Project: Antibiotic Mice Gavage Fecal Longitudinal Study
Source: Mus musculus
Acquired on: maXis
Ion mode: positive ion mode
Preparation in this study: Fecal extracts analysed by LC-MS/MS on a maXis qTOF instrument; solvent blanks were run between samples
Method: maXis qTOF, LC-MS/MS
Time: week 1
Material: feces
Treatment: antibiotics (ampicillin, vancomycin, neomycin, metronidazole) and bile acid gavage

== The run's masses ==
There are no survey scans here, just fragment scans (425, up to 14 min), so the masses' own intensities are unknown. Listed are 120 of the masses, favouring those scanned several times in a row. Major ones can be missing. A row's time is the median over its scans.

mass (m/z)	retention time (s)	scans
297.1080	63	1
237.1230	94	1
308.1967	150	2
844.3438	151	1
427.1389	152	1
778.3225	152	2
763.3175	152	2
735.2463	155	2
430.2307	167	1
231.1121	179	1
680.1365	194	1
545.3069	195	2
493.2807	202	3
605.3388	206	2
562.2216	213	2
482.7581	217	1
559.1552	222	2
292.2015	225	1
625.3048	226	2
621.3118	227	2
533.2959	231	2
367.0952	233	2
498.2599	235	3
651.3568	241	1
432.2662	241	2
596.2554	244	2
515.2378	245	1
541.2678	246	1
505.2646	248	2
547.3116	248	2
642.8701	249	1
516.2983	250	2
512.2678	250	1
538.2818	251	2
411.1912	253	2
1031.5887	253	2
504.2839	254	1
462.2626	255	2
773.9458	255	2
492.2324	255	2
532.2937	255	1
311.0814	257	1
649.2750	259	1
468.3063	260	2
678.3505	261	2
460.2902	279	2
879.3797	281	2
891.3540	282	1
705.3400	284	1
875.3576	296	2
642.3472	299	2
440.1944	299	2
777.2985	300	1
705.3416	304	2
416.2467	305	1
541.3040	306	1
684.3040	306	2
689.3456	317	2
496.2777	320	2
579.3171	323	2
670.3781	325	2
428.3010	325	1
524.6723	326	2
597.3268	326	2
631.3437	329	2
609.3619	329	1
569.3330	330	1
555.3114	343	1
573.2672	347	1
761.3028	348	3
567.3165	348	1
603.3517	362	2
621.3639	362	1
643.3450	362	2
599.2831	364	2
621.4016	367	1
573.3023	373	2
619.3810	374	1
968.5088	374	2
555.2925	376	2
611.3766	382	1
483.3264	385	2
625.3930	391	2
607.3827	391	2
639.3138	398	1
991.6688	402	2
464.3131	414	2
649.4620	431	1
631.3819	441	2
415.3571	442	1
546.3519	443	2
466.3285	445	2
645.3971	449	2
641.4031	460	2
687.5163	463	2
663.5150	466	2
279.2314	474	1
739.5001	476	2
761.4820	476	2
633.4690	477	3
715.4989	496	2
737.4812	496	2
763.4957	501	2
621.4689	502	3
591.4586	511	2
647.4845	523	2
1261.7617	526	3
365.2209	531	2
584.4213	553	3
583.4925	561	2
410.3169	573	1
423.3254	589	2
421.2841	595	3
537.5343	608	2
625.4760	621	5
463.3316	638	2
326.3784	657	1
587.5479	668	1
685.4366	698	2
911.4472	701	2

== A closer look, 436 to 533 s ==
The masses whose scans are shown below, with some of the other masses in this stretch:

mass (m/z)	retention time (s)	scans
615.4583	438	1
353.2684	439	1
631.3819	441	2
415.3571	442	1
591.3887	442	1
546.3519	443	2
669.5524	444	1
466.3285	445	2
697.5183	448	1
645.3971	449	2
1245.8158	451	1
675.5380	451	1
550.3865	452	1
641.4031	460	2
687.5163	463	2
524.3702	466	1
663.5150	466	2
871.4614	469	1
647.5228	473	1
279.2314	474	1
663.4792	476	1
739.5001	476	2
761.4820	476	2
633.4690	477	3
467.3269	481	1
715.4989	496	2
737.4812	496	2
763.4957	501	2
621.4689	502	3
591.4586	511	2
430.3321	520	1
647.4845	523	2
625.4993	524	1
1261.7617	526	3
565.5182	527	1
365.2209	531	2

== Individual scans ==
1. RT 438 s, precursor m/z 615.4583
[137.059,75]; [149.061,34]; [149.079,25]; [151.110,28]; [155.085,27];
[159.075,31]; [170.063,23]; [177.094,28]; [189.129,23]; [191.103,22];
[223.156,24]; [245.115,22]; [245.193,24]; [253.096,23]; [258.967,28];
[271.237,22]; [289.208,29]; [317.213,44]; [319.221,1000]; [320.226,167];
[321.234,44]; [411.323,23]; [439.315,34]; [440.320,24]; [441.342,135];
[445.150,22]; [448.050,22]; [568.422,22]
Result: Tentative composition C36H64NaO6+. A better scan would help confirm this.

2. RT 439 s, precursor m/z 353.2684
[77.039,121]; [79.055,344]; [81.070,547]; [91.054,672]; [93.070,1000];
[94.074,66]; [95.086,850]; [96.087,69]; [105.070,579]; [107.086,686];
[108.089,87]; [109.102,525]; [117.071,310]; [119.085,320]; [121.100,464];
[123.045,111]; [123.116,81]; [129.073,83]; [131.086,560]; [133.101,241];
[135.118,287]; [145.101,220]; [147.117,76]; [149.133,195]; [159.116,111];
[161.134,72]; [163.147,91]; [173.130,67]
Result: Probably MG 18:3, C21H36O4, as [M+H]+. (p = 0.82).
Assigned peaks: 77.039 = C6H5+; 79.055 = C6H7+; 81.070 = C6H9+; 91.054 = C7H7+; 93.070 = C7H9+; 95.086 = C7H11+; 105.070 = C8H9+; 107.086 = C8H11+; 109.102 = C8H13+; 119.085 = C9H11+; 121.100 = C9H13+; 123.116 = C9H15+; 131.086 = C10H11+; 133.101 = C10H13+; 145.101 = C11H13+; 147.117 = C11H15+; 159.116 = C12H15+

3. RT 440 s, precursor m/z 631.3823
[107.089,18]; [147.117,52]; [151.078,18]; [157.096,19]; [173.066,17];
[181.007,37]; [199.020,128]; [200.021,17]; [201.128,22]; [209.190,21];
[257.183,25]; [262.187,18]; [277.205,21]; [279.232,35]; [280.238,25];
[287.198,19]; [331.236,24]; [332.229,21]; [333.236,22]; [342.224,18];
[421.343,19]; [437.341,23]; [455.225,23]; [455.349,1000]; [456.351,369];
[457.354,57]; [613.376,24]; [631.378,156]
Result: C34H56NaO9+; most likely C34H56O9 as [M+Na]+. No structure assigned. (p = 0.82).
Assigned peaks: 147.117 = C11H15+; 199.020 = C6H8NaO6+; 455.349 = C28H48NaO3+; 631.378 = precursor

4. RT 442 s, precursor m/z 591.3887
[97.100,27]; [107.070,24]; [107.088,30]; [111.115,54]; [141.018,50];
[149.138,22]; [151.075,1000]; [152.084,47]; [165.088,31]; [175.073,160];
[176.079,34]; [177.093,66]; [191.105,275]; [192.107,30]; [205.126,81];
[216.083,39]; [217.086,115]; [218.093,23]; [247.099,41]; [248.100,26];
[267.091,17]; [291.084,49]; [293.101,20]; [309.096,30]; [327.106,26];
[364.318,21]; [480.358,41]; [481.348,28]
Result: Tentative composition C34H55O8+. A better scan would help confirm this. (p = 0.69).
Assigned peaks: 141.018 = C6H5O4+; 151.075 = C9H11O2+; 191.105 = C12H15O2+; 217.086 = C13H13O3+

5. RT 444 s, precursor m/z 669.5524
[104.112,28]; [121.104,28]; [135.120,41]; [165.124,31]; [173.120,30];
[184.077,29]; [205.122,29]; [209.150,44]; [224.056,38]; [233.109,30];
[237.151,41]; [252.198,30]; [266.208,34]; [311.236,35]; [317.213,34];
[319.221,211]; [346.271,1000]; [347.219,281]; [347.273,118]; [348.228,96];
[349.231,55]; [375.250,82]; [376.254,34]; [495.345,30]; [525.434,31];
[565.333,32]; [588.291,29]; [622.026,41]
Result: Tentative composition C40H74N2NaO4+. This ion alone may not settle the call. (p = 0.54).
Assigned peaks: 346.271 = C20H37NNaO2+; 347.219 = C19H32NaO4+

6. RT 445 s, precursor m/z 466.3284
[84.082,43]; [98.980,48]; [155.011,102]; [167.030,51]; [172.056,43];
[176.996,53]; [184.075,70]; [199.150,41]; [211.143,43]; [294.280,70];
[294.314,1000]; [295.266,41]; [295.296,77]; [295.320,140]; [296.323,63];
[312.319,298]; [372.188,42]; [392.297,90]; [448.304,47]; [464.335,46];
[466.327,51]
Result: Tentatively the lipid LPE O-18:1 (C23H48NO6P, [M+H]+). A better scan would help confirm this. (p = 0.67).
Assigned peaks: 155.011 = C3H8O5P+; 294.280 = C19H36NO+; 294.314 = C20H40N+; 466.327 = precursor

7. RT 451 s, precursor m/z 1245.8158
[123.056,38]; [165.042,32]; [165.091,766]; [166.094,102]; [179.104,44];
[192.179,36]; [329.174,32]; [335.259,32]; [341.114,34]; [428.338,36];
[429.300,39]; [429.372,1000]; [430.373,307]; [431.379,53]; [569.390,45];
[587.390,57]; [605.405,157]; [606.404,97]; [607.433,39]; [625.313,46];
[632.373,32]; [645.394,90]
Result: C70H117O18+; most likely C35H58O9 as [2M+H]+. No structure assigned. This ion alone may not settle the call. (p = 0.72).
Assigned peaks: 165.091 = C10H13O2+; 429.372 = C29H49O2+

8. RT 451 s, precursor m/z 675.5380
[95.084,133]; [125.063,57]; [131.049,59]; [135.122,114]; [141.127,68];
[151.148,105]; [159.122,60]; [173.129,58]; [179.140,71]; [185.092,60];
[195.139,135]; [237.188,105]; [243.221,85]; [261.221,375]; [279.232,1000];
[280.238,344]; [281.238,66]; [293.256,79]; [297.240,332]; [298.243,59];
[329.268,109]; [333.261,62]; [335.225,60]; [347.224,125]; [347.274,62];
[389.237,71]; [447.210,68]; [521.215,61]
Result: Tentatively the lipid PE-Cer 35:1;O2 (C37H75N2O6P, [M+H]+). A better scan would help confirm this. (p = 0.66).
Assigned peaks: 131.049 = C9H7O+; 141.127 = C9H17O+; 151.148 = C11H19+; 173.129 = C8H17N2O2+; 185.092 = C8H13N2O3+; 195.139 = C12H19O2+; 261.221 = C18H29O+; 279.232 = C18H31O2+; 297.240 = C18H33O3+; 347.274 = C26H35+

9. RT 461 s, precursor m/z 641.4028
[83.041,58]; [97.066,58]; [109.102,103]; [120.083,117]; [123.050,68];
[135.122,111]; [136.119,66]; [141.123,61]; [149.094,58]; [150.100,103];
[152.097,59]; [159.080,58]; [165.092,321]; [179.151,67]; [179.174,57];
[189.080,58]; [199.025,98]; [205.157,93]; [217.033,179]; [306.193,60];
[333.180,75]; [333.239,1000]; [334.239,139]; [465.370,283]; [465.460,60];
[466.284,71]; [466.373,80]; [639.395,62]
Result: Losses from the precursor: C6H8O6 to 465.370. Fragments with one fitting formula: 165.092 C10H13O2+, 109.102 C8H13+.

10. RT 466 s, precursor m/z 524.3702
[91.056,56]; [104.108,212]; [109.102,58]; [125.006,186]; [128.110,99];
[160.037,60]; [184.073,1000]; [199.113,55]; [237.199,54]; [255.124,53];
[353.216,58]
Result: Ion formula C26H55NO7P+; adduct and structure open. (p = 1.00).
Assigned peaks: 160.037 = C2H11NO5P+; 184.073 = C5H15NO4P+

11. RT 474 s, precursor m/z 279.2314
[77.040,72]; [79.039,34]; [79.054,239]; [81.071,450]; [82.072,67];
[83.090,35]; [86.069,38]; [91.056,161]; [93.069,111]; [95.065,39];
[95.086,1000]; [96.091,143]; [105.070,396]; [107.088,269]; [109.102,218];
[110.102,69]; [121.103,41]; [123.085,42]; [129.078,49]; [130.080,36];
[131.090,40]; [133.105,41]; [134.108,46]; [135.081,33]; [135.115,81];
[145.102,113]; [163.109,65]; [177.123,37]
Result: Ion formula C18H31O2+; adduct and structure open. A better scan would help confirm this. (p = 0.98).
Assigned peaks: 79.054 = C6H7+; 81.071 = C6H9+; 93.069 = C7H9+; 95.086 = C7H11+; 105.070 = C8H9+

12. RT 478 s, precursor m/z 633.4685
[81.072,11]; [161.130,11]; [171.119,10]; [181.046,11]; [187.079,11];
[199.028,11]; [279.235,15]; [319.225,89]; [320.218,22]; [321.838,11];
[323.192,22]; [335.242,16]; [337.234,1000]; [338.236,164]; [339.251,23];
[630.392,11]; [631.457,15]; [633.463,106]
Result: C36H66NaO7+; most likely C36H66O7 as [M+Na]+. No structure assigned. (p = 0.70).
Ranked candidates for C36H66O7 [M+Na]+: CCCCCC=CCC(O)C(O)CCCCCCCC(=O)OC(CCCCCCCC(=O)O)C(O)CC=CCCCCC (in silico) 0.06; CCCCCC=CCC(O)C(O)CCCCCCCC(=O)OC(CC=CCCCCC)C(O)CCCCCCCC(=O)O (in silico) 0.03; CCCCCCC(O)CC=CCCCCCCC(O)C(=O)OC(CCCCCCC=CCC(O)CCCCCC)C(=O)O (in silico) 0.03; none of these 0.88
Assigned peaks: 337.234 = C18H34NaO4+

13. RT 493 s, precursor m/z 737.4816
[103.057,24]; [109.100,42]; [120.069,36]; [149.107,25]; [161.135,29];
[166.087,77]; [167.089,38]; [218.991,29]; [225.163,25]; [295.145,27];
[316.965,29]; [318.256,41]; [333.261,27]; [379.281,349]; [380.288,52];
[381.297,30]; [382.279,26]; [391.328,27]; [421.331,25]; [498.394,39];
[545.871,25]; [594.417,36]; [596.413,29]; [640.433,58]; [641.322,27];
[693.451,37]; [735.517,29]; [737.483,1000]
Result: C40H66N4NaO7+; most likely C40H66N4O7 as [M+Na]+. No structure assigned. (p = 0.90). Class: Polypeptides. This ion alone may not settle the call.
Assigned peaks: 149.107 = C9H13N2+; 225.163 = C17H21+; 318.256 = C21H34O2+•; 382.279 = C18H40NO7+; 594.417 = C37H56NO5+; 640.433 = C37H58N3O6+ (loss of C3H8NNaO); 693.451 = C38H62N4NaO6+ (loss of C2H4O); 737.483 = precursor

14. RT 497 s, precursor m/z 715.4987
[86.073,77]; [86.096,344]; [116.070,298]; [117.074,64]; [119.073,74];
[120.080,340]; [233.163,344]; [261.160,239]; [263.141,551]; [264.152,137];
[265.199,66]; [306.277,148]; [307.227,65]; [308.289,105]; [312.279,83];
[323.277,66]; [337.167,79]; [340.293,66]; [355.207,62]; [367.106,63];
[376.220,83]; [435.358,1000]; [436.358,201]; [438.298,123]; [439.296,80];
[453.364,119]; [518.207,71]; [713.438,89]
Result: Comes out with scan 13, and together they fit one molecule, C40H66N4O7, as [M+Na]+ there and [M+H]+ here. So this ion is probably C40H67N4O7+.
Assigned peaks: 86.096 = C5H12N+; 116.070 = C5H10NO2+; 120.080 = C8H10N+; 261.160 = C15H21N2O2+; 263.141 = C17H17N3+•; 264.152 = C19H20O+•; 307.227 = C19H31O3+; 355.207 = C26H27O+; 435.358 = C26H47N2O3+; 436.358 = C30H46NO+; 439.296 = C27H39N2O3+; 453.364 = C21H49N4O6+

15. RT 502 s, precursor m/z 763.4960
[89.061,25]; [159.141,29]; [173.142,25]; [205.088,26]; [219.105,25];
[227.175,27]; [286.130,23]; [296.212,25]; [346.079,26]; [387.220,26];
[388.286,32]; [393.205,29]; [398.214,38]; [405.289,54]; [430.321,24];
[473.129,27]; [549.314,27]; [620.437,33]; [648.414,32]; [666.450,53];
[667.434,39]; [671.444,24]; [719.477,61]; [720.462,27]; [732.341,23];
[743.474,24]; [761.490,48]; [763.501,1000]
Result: C42H68N4NaO7+; most likely C42H68N4O7 as [M+Na]+. No structure assigned. This ion alone may not settle the call. (p = 0.83).
Assigned peaks: 205.088 = C15H11N+•; 219.105 = C5H16N4NaO4+; 296.212 = C19H26N3+; 388.286 = C24H38NO3+; 549.314 = C30H44N3NaO5+•; 620.437 = C36H59N3NaO4+; 667.434 = C39H59N2O7+ (loss of C3H9N2Na); 671.444 = C42H59N2O5+; 763.501 = precursor

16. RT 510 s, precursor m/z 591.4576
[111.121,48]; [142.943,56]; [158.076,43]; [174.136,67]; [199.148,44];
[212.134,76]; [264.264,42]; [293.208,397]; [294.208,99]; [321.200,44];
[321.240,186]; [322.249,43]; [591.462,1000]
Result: Tentative composition C34H64NaO6+. A better scan would help confirm this. (p = 0.73).
Assigned peaks: 199.148 = C15H19+; 293.208 = C16H30NaO3+; 591.462 = precursor

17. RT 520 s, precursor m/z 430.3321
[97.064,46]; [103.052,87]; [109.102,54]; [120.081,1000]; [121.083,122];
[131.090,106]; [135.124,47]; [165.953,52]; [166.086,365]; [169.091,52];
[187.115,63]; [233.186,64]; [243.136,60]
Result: C27H44NO3+; most likely C27H43NO3 as [M+H]+. No structure assigned. (p = 0.96).
Assigned peaks: 97.064 = C6H9O+; 109.102 = C8H13+; 120.081 = C8H10N+; 166.086 = C9H12NO2+; 243.136 = C16H19O2+

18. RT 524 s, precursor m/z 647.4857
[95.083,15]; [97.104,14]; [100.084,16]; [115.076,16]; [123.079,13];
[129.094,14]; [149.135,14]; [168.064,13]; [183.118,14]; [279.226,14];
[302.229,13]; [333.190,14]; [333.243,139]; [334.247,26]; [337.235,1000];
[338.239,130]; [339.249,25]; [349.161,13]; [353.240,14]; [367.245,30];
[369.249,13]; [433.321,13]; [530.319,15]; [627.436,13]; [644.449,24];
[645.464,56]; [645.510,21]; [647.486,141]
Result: Tentative composition C37H68NaO7+. This ion alone may not settle the call. (p = 0.72).
Assigned peaks: 333.243 = C21H33O3+; 647.486 = precursor

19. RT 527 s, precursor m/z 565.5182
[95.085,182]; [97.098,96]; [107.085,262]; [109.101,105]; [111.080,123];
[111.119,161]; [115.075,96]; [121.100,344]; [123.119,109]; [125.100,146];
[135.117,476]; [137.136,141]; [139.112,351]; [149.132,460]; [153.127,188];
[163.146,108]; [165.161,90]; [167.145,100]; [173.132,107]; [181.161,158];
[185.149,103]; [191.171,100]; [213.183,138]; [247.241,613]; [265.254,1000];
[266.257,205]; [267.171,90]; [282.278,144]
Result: Ion formula C36H69O4+; adduct and structure open. (p = 1.00).
Assigned peaks: 95.085 = C7H11+; 107.085 = C8H11+; 109.101 = C8H13+; 111.080 = C7H11O+; 115.075 = C6H11O2+; 121.100 = C9H13+; 135.117 = C10H15+; 139.112 = C9H15O+; 149.132 = C11H17+; 153.127 = C10H17O+; 173.132 = C13H17+; 213.183 = C13H25O2+; 247.241 = C18H31+; 265.254 = C18H33O+

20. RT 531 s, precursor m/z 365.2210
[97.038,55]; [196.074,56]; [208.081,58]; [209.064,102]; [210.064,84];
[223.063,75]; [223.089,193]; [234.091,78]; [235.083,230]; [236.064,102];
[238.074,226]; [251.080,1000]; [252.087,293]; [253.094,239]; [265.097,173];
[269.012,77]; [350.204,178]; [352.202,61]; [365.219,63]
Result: C23H29N2O2+; most likely C23H28N2O2 as [M+H]+. No structure assigned. A better scan would help confirm this. (p = 0.89).
Assigned peaks: 196.074 = C13H10NO+; 234.091 = C16H12NO+; 238.074 = C14H10N2O2+•; 251.080 = C15H11N2O2+; 252.087 = C15H12N2O2+•; 265.097 = C16H13N2O2+; 365.219 = precursor

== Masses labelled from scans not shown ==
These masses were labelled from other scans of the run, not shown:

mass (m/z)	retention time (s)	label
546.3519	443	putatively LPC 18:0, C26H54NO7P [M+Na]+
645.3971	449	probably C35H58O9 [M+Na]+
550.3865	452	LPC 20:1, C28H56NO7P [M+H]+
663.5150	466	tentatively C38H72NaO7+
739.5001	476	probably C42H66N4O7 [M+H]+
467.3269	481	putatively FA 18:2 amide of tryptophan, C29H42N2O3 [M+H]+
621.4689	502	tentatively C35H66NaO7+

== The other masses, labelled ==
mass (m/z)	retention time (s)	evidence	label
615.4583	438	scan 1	tentatively C36H64NaO6+
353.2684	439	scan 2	likely MG 18:3, C21H36O4 [M+H]+
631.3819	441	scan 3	probably C34H56O9 [M+Na]+
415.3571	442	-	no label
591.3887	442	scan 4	tentatively C34H55O8+
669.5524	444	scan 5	tentatively C40H74N2NaO4+
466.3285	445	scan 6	tentatively LPE O-18:1, C23H48NO6P [M+H]+
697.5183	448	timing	probably [M+Na]+ of the molecule that gives 675.5380 (tentatively PE-Cer 35:1;O2)
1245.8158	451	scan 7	probably C35H58O9 [2M+H]+
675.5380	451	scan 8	tentatively PE-Cer 35:1;O2, C37H75N2O6P [M+H]+
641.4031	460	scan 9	no label
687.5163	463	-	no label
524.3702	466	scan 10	C26H55NO7P+
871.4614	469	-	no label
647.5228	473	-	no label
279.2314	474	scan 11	probably C18H31O2+
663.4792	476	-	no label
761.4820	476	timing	probably [M+Na]+ of the molecule that gives 739.5001 (C42H66N4O7)
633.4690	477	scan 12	probably C36H66O7 [M+Na]+
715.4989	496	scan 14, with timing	probably [M+H]+ of the molecule that gives 737.4812 (C40H66N4O7)
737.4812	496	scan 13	probably C40H66N4O7 [M+Na]+
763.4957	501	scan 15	probably C42H68N4O7 [M+Na]+
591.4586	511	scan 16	tentatively C34H64NaO6+
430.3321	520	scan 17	probably C27H43NO3 [M+H]+
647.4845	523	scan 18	tentatively C37H68NaO7+
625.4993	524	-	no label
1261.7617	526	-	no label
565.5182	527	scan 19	C36H69O4+
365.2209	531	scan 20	probably C23H28N2O2 [M+H]+

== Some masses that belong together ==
- At 451 s, 2 masses probably come from one molecule, tentatively PE-Cer 35:1;O2 (C37H75N2O6P): 675.5380 [M+H]+ and 697.5183 [M+Na]+.
- At 476 s, 2 masses probably come from one molecule, C42H66N4O7: 739.5001 [M+H]+ and 761.4820 [M+Na]+.
- At 496 s, 2 masses probably come from one molecule, C40H66N4O7: 737.4812 [M+Na]+ and 715.4989 [M+H]+.